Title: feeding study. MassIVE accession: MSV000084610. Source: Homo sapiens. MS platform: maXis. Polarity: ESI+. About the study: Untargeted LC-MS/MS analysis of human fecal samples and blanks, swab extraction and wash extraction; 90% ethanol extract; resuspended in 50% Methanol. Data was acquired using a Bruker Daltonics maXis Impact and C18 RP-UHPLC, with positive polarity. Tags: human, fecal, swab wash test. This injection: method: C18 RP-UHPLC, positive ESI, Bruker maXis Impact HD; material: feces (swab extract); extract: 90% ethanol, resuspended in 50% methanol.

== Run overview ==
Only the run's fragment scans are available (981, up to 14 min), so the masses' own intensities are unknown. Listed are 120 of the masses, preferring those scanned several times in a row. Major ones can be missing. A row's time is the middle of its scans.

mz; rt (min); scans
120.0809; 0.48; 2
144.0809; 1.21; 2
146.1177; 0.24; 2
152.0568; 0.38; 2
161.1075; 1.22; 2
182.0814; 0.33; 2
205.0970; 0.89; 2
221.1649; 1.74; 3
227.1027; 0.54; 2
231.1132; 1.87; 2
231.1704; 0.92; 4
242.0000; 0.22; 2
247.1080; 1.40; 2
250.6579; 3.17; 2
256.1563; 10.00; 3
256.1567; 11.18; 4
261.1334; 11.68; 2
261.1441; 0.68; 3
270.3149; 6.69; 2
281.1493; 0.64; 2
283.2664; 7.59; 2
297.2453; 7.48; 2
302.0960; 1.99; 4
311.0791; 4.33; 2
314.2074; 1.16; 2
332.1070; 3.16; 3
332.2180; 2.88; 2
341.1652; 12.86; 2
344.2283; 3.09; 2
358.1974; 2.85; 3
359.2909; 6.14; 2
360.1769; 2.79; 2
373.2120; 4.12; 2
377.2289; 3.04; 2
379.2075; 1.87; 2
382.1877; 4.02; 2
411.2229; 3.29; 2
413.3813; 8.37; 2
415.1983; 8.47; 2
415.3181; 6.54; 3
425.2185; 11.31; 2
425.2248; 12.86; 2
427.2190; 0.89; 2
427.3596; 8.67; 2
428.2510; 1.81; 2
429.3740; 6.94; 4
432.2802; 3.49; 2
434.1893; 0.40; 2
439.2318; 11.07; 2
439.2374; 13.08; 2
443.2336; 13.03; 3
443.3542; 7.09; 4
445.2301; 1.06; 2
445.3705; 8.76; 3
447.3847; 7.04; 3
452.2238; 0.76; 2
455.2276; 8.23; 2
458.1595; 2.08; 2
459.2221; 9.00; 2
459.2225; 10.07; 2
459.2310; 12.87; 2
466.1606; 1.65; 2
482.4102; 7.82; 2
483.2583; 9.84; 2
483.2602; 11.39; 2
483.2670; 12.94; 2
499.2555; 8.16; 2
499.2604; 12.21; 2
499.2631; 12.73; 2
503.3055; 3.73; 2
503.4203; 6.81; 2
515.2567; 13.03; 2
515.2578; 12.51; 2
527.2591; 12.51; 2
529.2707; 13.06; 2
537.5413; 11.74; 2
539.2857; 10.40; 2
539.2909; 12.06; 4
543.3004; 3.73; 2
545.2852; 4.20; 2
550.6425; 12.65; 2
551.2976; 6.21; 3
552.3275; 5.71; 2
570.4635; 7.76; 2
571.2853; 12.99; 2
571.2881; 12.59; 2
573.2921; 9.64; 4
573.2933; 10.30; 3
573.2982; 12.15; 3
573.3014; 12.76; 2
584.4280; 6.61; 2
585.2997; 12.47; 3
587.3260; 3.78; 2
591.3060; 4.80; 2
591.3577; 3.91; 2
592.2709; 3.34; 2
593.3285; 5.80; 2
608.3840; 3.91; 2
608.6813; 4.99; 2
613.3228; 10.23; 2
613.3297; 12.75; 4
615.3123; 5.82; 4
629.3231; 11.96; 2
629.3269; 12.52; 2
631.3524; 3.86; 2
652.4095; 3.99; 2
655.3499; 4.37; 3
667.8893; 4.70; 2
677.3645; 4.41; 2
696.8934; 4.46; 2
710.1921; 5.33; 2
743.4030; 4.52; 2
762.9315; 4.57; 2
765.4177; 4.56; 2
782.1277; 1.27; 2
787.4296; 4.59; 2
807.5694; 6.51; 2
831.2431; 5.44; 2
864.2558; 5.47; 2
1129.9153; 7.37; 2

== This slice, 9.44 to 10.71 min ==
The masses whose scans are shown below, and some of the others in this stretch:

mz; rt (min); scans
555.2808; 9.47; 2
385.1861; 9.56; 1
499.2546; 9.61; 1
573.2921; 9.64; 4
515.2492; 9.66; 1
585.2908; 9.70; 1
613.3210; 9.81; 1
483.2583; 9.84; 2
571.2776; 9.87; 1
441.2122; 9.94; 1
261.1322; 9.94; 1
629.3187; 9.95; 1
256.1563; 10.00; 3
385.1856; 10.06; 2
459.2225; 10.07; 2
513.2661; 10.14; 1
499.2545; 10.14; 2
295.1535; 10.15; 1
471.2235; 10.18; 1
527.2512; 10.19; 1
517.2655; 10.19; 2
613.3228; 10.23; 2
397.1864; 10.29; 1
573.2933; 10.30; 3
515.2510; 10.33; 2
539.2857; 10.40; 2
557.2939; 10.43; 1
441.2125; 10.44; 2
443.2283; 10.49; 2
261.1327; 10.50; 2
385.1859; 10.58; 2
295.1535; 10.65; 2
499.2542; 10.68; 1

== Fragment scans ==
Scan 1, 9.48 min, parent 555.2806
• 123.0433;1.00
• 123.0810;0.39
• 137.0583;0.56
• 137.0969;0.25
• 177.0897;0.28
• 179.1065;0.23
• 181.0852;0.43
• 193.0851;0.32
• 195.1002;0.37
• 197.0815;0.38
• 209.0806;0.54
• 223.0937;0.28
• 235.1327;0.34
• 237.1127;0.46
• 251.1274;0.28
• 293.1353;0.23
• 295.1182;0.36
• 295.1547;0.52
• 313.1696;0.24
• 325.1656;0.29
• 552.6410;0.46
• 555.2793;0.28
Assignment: Small ions: 137.0969 C9H13O+. Formula: undetermined. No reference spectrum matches.

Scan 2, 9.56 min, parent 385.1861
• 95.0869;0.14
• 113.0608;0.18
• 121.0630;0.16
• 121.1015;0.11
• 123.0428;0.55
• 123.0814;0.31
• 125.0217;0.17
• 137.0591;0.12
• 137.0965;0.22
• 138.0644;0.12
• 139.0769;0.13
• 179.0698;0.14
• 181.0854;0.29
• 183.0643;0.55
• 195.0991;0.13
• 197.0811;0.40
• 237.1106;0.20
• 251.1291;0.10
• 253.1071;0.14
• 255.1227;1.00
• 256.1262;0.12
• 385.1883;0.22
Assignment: Small ions: 123.0814 C8H11O+, 121.1015 C9H13+, 113.0608 C6H9O2+. Formula: undetermined. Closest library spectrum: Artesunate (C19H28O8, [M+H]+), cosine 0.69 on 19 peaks; too weak to name it.

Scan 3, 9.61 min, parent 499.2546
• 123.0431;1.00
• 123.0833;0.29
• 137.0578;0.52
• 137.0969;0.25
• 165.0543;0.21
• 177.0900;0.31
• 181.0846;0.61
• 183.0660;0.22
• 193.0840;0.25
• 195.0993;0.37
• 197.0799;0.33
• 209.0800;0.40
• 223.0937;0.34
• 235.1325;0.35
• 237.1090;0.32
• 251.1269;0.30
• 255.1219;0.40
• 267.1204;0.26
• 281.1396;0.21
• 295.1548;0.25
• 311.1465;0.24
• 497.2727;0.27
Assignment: Small ions: 137.0969 C9H13O+. Formula: undetermined. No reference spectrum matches.

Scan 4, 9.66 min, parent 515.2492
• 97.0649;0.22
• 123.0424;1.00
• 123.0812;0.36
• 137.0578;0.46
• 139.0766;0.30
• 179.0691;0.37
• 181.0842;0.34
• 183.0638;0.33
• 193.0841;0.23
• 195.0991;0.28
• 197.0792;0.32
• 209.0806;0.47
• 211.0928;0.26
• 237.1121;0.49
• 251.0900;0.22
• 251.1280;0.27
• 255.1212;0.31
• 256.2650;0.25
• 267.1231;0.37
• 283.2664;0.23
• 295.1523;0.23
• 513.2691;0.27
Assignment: Small ions: 139.0766 C8H11O2+, 123.0812 C8H11O+. Formula: undetermined. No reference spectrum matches.

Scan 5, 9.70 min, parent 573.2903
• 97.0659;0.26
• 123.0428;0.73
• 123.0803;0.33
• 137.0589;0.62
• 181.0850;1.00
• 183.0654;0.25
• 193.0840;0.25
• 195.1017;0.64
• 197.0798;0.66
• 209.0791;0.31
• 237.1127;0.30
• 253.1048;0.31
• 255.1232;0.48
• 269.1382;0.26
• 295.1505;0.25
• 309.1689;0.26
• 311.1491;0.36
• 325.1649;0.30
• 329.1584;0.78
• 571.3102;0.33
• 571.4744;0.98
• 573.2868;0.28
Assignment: Small ions: 97.0659 C6H9O+. Formula: undetermined. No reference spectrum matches.

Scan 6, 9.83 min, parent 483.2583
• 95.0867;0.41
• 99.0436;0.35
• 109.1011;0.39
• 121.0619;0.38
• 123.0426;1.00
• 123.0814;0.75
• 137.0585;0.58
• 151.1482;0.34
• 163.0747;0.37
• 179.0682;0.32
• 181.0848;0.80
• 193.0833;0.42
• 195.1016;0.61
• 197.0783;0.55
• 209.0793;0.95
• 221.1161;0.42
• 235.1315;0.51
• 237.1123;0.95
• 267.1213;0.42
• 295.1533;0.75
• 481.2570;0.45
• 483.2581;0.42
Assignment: Small ions: 151.1482 C11H19+, 123.0814 C8H11O+, 109.1011 C8H13+, 95.0867 C7H11+. Formula: undetermined. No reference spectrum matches.

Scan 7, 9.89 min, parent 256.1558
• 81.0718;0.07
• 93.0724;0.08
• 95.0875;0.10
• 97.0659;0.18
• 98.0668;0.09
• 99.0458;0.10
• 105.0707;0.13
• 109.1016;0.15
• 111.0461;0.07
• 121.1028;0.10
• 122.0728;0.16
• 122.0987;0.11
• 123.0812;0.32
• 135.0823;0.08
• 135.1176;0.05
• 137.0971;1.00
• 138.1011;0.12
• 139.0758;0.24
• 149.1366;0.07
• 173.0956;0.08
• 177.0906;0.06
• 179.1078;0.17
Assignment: Composition C13H22NO4+; not identified further. Confidence 0.97.
Peak assignments: 97.0659 C6H9O+; 105.0707 C8H9+; 109.1016 C8H13+; 123.0812 C8H11O+; 135.1176 C10H15+; 137.0971 C9H13O+; 139.0758 C8H11O2+; 173.0956 C12H13O+; 177.0906 C11H13O2+; 179.1078 C11H15O2+ (C2H7NO2 lost)

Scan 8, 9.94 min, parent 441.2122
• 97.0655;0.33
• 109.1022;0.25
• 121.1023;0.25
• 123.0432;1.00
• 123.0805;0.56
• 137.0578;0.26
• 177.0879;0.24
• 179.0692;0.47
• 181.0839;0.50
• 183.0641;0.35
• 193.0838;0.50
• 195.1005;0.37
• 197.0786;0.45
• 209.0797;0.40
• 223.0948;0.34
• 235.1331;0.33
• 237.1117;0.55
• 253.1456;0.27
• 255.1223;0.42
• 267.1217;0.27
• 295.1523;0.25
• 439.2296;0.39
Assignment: Best ion formula, uncertain: C20H34NaO9+. A better scan would help confirm this. Confidence 0.78.
Peak assignments: 97.0655 C6H9O+; 109.1022 C8H13+; 121.1023 C9H13+; 123.0432 C7H7O2+; 123.0805 C8H11O+; 137.0578 C6H10NaO2+; 177.0879 C9H14NaO2+; 181.0839 C8H14NaO3+; 193.0838 C9H14NaO3+; 197.0786 C8H14NaO4+; 235.1331 C14H19O3+; 237.1117 C13H17O4+; 295.1523 C14H24NaO5+

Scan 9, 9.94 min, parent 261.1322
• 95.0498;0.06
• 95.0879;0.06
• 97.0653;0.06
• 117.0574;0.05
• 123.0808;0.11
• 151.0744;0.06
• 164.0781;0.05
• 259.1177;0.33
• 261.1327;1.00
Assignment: Small ions: 95.0498 C6H7O+. Ranked ion formulas (unconfirmed): C12H21O6+ 0.47. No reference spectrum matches.

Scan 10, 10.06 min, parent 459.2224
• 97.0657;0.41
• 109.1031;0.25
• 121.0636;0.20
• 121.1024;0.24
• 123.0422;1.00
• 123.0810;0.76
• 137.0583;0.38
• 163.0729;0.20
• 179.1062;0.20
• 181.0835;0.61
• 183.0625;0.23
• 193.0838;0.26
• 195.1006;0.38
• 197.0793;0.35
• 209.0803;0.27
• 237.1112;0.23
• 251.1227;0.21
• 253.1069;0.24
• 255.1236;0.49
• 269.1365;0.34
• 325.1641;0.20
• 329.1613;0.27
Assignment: Best ion formula, uncertain: C20H36NaO10+. Another ion of the same compound would help confirm this. Confidence 0.79.
Peak assignments: 97.0657 C6H9O+; 121.1024 C9H13+; 123.0422 C5H8NaO2+; 123.0810 C8H11O+; 137.0583 C6H10NaO2+; 163.0729 C8H12NaO2+; 179.1062 C11H15O2+; 181.0835 C8H14NaO3+; 183.0625 C7H12NaO4+; 193.0838 C9H14NaO3+; 209.0803 C11H13O4+; 255.1236 C13H19O5+; 329.1613 C16H25O7+

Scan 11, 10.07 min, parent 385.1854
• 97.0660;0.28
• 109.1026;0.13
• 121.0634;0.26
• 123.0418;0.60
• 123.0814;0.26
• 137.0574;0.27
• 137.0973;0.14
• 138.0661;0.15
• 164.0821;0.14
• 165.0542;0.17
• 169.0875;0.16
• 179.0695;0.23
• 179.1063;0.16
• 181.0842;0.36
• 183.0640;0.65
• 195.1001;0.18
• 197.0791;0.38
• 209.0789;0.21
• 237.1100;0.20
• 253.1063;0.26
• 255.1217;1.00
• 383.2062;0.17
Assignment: Best ion formula, uncertain: C17H30NaO8+. Confidence 0.60.
Peak assignments: 97.0660 C6H9O+; 121.0634 C6H10NaO+; 123.0418 C5H8NaO2+; 123.0814 C8H11O+; 137.0574 C6H10NaO2+; 137.0973 C9H13O+; 165.0542 C9H9O3+; 179.0695 C10H11O3+; 179.1063 C11H15O2+; 181.0842 C8H14NaO3+; 197.0791 C8H14NaO4+; 209.0789 C9H14NaO4+; 237.1100 C11H18NaO4+; 253.1063 C11H18NaO5+

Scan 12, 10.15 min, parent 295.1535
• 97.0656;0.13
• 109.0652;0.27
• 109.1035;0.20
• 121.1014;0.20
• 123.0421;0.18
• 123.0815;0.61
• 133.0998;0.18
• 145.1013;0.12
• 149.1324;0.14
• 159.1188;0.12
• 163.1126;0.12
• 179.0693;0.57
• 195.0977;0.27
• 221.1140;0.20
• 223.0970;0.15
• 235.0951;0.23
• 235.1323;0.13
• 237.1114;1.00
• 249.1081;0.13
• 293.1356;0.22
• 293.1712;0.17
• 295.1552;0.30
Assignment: Best ion formula, uncertain: C14H24NaO5+. A better scan would help confirm this. Confidence 0.61.
Peak assignments: 97.0656 C6H9O+; 109.0652 C7H9O+; 121.1014 C9H13+; 123.0421 C5H8NaO2+; 123.0815 C8H11O+; 145.1013 C11H13+; 149.1324 C11H17+; 163.1126 C11H15O+; 179.0693 C8H12NaO3+; 195.0977 C9H16NaO3+; 221.1140 C11H18NaO3+ (C3H6O2 lost); 235.0951 C11H16NaO4+ (C3H8O lost); 249.1081 C12H18NaO4+ (C2H6O lost)

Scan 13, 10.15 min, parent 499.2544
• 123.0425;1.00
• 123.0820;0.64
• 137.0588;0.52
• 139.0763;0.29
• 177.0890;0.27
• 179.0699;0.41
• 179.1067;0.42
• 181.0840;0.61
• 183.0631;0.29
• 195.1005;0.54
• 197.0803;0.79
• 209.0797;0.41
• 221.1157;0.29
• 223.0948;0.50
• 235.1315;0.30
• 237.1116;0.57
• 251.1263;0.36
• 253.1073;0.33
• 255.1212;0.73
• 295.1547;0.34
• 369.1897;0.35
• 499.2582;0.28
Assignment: Best ion formula, uncertain: C23H40NaO10+. Confidence 0.56.
Peak assignments: 123.0425 C5H8NaO2+; 137.0588 C8H9O2+; 139.0763 C8H11O2+; 177.0890 C9H14NaO2+; 179.0699 C10H11O3+; 179.1067 C11H15O2+; 181.0840 C8H14NaO3+; 183.0631 C7H12NaO4+; 197.0803 C10H13O4+; 253.1073 C13H17O5+; 295.1547 C16H23O5+

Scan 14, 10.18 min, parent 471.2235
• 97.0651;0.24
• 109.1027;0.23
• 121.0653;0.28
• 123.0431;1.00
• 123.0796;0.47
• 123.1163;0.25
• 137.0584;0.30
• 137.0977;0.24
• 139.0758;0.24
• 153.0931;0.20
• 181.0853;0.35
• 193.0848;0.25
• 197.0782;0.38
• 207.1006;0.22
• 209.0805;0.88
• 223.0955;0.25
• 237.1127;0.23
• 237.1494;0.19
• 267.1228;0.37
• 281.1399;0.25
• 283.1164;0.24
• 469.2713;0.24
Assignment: Formula: undetermined. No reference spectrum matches.

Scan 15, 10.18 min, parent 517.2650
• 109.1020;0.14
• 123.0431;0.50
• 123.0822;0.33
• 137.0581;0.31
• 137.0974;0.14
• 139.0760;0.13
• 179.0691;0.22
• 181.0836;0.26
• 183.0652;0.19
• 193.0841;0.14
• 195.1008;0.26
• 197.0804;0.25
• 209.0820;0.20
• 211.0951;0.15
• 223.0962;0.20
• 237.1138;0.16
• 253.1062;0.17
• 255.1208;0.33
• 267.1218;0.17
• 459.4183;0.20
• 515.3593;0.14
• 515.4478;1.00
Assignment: Small ions: 109.1020 C8H13+. Formula: undetermined. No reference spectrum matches.

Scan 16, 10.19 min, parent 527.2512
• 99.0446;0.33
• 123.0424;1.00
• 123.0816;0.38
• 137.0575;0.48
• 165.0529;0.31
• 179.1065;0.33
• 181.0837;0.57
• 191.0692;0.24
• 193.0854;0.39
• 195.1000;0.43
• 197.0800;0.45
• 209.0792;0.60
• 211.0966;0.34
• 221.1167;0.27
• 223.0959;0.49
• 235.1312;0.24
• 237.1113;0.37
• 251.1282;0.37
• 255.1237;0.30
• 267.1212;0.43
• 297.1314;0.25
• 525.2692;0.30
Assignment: Small ions: 123.0816 C8H11O+. Formula: undetermined. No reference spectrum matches.

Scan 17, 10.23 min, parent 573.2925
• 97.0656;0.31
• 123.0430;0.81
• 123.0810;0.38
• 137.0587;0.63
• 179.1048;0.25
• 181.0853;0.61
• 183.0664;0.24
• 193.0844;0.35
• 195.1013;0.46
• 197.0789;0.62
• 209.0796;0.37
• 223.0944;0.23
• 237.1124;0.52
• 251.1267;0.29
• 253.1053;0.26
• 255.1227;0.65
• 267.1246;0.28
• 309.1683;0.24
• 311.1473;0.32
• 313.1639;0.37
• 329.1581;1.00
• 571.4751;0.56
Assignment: Small ions: 97.0656 C6H9O+. Formula: undetermined. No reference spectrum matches.

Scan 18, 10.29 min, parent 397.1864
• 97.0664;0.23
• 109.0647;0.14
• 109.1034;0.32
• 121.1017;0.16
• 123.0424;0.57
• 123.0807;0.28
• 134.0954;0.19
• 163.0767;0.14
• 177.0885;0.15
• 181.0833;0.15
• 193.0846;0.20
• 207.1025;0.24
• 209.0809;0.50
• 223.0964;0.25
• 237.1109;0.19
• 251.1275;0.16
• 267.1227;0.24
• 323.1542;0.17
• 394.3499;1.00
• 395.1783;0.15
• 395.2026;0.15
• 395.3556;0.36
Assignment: Likely formula C18H30O8 ([M+Na]+, ion C18H30NaO8+). A better scan would help confirm this. Confidence 0.71.
Peak assignments: 109.0647 C7H9O+; 121.1017 C9H13+; 123.0424 C5H8NaO2+; 123.0807 C8H11O+; 177.0885 C9H14NaO2+; 181.0833 C8H14NaO3+; 207.1025 C12H15O3+; 209.0809 C11H13O4+; 223.0964 C12H15O4+; 251.1275 C14H19O4+; 267.1227 C14H19O5+

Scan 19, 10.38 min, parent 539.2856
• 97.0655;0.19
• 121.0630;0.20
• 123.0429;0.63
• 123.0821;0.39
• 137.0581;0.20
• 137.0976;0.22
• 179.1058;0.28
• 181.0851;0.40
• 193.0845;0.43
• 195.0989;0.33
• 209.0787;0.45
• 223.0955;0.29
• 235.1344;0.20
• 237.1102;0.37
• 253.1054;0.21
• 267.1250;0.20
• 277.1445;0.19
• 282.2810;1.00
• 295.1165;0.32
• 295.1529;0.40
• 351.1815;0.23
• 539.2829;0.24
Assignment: Small ions: 97.0655 C6H9O+. Formula: undetermined. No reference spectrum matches.

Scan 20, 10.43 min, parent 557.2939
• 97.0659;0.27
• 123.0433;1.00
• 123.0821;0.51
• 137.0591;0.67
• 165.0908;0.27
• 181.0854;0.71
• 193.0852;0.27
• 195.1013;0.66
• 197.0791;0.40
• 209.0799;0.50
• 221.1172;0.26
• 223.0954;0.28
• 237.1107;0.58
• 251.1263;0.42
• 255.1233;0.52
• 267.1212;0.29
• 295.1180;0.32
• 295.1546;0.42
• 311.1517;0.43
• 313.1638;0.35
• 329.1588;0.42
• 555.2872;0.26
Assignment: Small ions: 97.0659 C6H9O+. Formula: undetermined. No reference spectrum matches.

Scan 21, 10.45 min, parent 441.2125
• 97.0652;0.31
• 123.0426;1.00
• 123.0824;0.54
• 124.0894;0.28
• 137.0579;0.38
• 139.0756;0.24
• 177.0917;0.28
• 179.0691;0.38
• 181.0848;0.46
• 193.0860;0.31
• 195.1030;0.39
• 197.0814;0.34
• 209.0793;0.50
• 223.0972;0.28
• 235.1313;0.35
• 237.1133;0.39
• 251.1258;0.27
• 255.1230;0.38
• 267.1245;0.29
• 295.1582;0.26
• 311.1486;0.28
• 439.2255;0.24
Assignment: Likely formula C20H34O9 ([M+Na]+, ion C20H34NaO9+). A better scan would help confirm this. Confidence 0.75.
Peak assignments: 97.0652 C6H9O+; 123.0426 C5H8NaO2+; 137.0579 C6H10NaO2+; 139.0756 C8H11O2+; 177.0917 C11H13O2+; 193.0860 C11H13O3+; 195.1030 C11H15O3+; 197.0814 C10H13O4+; 223.0972 C12H15O4+; 237.1133 C13H17O4+; 255.1230 C13H19O5+; 267.1245 C14H19O5+

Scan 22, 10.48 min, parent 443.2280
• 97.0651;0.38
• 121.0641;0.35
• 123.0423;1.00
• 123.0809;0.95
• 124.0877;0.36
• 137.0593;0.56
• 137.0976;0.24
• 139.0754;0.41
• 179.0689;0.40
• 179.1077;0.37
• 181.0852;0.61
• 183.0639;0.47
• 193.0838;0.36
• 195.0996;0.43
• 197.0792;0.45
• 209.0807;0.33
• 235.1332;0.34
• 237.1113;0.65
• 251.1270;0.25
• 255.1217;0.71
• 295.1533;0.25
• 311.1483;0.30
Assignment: Likely formula C20H36O9 ([M+Na]+, ion C20H36NaO9+). Confidence 0.71.
Peak assignments: 97.0651 C6H9O+; 121.0641 C8H9O+; 123.0423 C5H8NaO2+; 123.0809 C8H11O+; 137.0593 C8H9O2+; 139.0754 C8H11O2+; 179.1077 C11H15O2+; 181.0852 C10H13O3+; 193.0838 C9H14NaO3+; 195.0996 C9H16NaO3+; 209.0807 C11H13O4+; 235.1332 C14H19O3+; 251.1270 C12H20NaO4+; 295.1533 C14H24NaO5+; 311.1483 C14H24NaO6+

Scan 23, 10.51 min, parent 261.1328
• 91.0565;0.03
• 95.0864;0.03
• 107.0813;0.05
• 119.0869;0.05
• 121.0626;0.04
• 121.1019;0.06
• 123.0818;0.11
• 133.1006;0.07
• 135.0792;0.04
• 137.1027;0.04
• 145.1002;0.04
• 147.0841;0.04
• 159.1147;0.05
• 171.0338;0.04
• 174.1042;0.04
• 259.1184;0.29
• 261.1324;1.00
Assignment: Small ions: 121.1019 C9H13+, 95.0864 C7H11+. Formula: undetermined. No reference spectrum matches.

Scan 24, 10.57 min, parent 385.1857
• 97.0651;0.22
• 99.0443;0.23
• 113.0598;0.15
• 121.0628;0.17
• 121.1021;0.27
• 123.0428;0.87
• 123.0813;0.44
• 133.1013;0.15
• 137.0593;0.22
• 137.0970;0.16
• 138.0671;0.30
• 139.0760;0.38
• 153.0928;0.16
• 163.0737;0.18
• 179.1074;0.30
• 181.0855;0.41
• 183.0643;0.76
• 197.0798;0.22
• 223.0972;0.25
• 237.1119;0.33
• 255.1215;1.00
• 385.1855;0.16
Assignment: Ranked ion formulas (unconfirmed): C19H29O8+ 0.69. Top candidate: [M+H]+ of C19H28O8. Under C19H29O8+: peaks explained: 255.1215 C13H19O5+, 237.1119 C13H17O4+, 223.0972 C12H15O4+, 197.0798 C10H13O4+, 183.0643 C9H11O4+, 181.0855 C10H13O3+, 179.1074 C11H15O2+, 139.0760 C8H11O2+, 137.0970 C9H13O+, 137.0593 C8H9O2+, 133.1013 C10H13+, 123.0813 C8H11O+, 123.0428 C7H7O2+, 121.1021 C9H13+, 113.0598 C6H9O2+, 99.0443 C5H7O2+, 97.0651 C6H9O+. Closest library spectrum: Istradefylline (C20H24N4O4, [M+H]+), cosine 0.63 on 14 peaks; too weak to name it.

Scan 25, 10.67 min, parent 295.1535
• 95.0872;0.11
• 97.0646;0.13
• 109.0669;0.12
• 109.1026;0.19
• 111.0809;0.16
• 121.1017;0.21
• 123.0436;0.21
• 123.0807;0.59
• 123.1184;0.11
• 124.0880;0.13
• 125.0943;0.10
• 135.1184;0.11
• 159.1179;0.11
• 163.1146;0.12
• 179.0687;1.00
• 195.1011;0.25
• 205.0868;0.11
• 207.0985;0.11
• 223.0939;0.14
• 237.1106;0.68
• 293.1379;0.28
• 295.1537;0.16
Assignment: Best ion formula, uncertain: C14H24NaO5+. A better scan would help confirm this. Confidence 0.65.
Peak assignments: 97.0646 C6H9O+; 111.0809 C7H11O+; 121.1017 C9H13+; 123.0436 C7H7O2+; 123.0807 C8H11O+; 125.0943 C6H14NaO+; 159.1179 C12H15+; 179.0687 C8H12NaO3+; 195.1011 C11H15O3+; 207.0985 C10H16NaO3+ (C4H8O2 lost); 223.0939 C10H16NaO4+ (C4H8O lost); 295.1537 C14H24NaO5+ (precursor)

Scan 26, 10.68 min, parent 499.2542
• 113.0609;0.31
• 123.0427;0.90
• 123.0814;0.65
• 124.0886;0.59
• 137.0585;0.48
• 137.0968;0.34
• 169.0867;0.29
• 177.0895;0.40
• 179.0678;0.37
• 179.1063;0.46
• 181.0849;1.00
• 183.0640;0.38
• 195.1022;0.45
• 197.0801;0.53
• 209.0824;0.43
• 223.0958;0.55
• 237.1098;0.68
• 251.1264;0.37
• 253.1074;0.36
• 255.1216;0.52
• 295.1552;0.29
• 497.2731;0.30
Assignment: Best ion formula, uncertain: C23H40NaO10+. Confidence 0.56.
Peak assignments: 113.0609 C6H9O2+; 123.0427 C5H8NaO2+; 123.0814 C8H11O+; 137.0968 C9H13O+; 169.0867 C9H13O3+; 177.0895 C9H14NaO2+; 179.0678 C8H12NaO3+; 179.1063 C11H15O2+; 195.1022 C11H15O3+; 197.0801 C10H13O4+; 209.0824 C11H13O4+; 237.1098 C11H18NaO4+; 253.1074 C13H17O5+; 295.1552 C16H23O5+

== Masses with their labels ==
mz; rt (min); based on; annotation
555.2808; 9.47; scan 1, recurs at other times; unknown (perhaps background, or a peak's tail)
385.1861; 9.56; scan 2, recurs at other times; unknown (perhaps background, or a peak's tail)
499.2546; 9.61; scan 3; unknown
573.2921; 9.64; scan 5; unknown
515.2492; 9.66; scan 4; unknown
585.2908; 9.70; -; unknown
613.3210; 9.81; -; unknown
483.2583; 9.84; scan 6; unknown
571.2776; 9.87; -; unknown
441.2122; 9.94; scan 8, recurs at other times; tentatively C20H34NaO9+ (perhaps background, or a peak's tail)
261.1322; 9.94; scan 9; unknown
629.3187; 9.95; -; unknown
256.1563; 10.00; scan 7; C13H22NO4+
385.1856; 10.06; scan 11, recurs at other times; tentatively C17H30NaO8+ (perhaps background, or a peak's tail)
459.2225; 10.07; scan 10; tentatively C20H36NaO10+
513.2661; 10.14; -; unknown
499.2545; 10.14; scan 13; tentatively C23H40NaO10+
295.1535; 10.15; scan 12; tentatively C14H24NaO5+
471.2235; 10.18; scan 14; unknown
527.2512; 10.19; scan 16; unknown
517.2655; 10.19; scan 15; unknown
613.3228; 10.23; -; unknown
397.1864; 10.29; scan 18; probably C18H30O8 [M+Na]+
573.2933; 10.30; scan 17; unknown
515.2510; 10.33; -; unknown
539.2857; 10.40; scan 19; unknown
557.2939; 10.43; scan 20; unknown
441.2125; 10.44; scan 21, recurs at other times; probably C20H34O9 [M+Na]+ (perhaps background, or a peak's tail)
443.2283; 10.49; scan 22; probably C20H36O9 [M+Na]+
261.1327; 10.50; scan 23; unknown
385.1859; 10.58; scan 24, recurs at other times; unknown (perhaps background, or a peak's tail)
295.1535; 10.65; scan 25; tentatively C14H24NaO5+
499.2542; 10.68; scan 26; tentatively C23H40NaO10+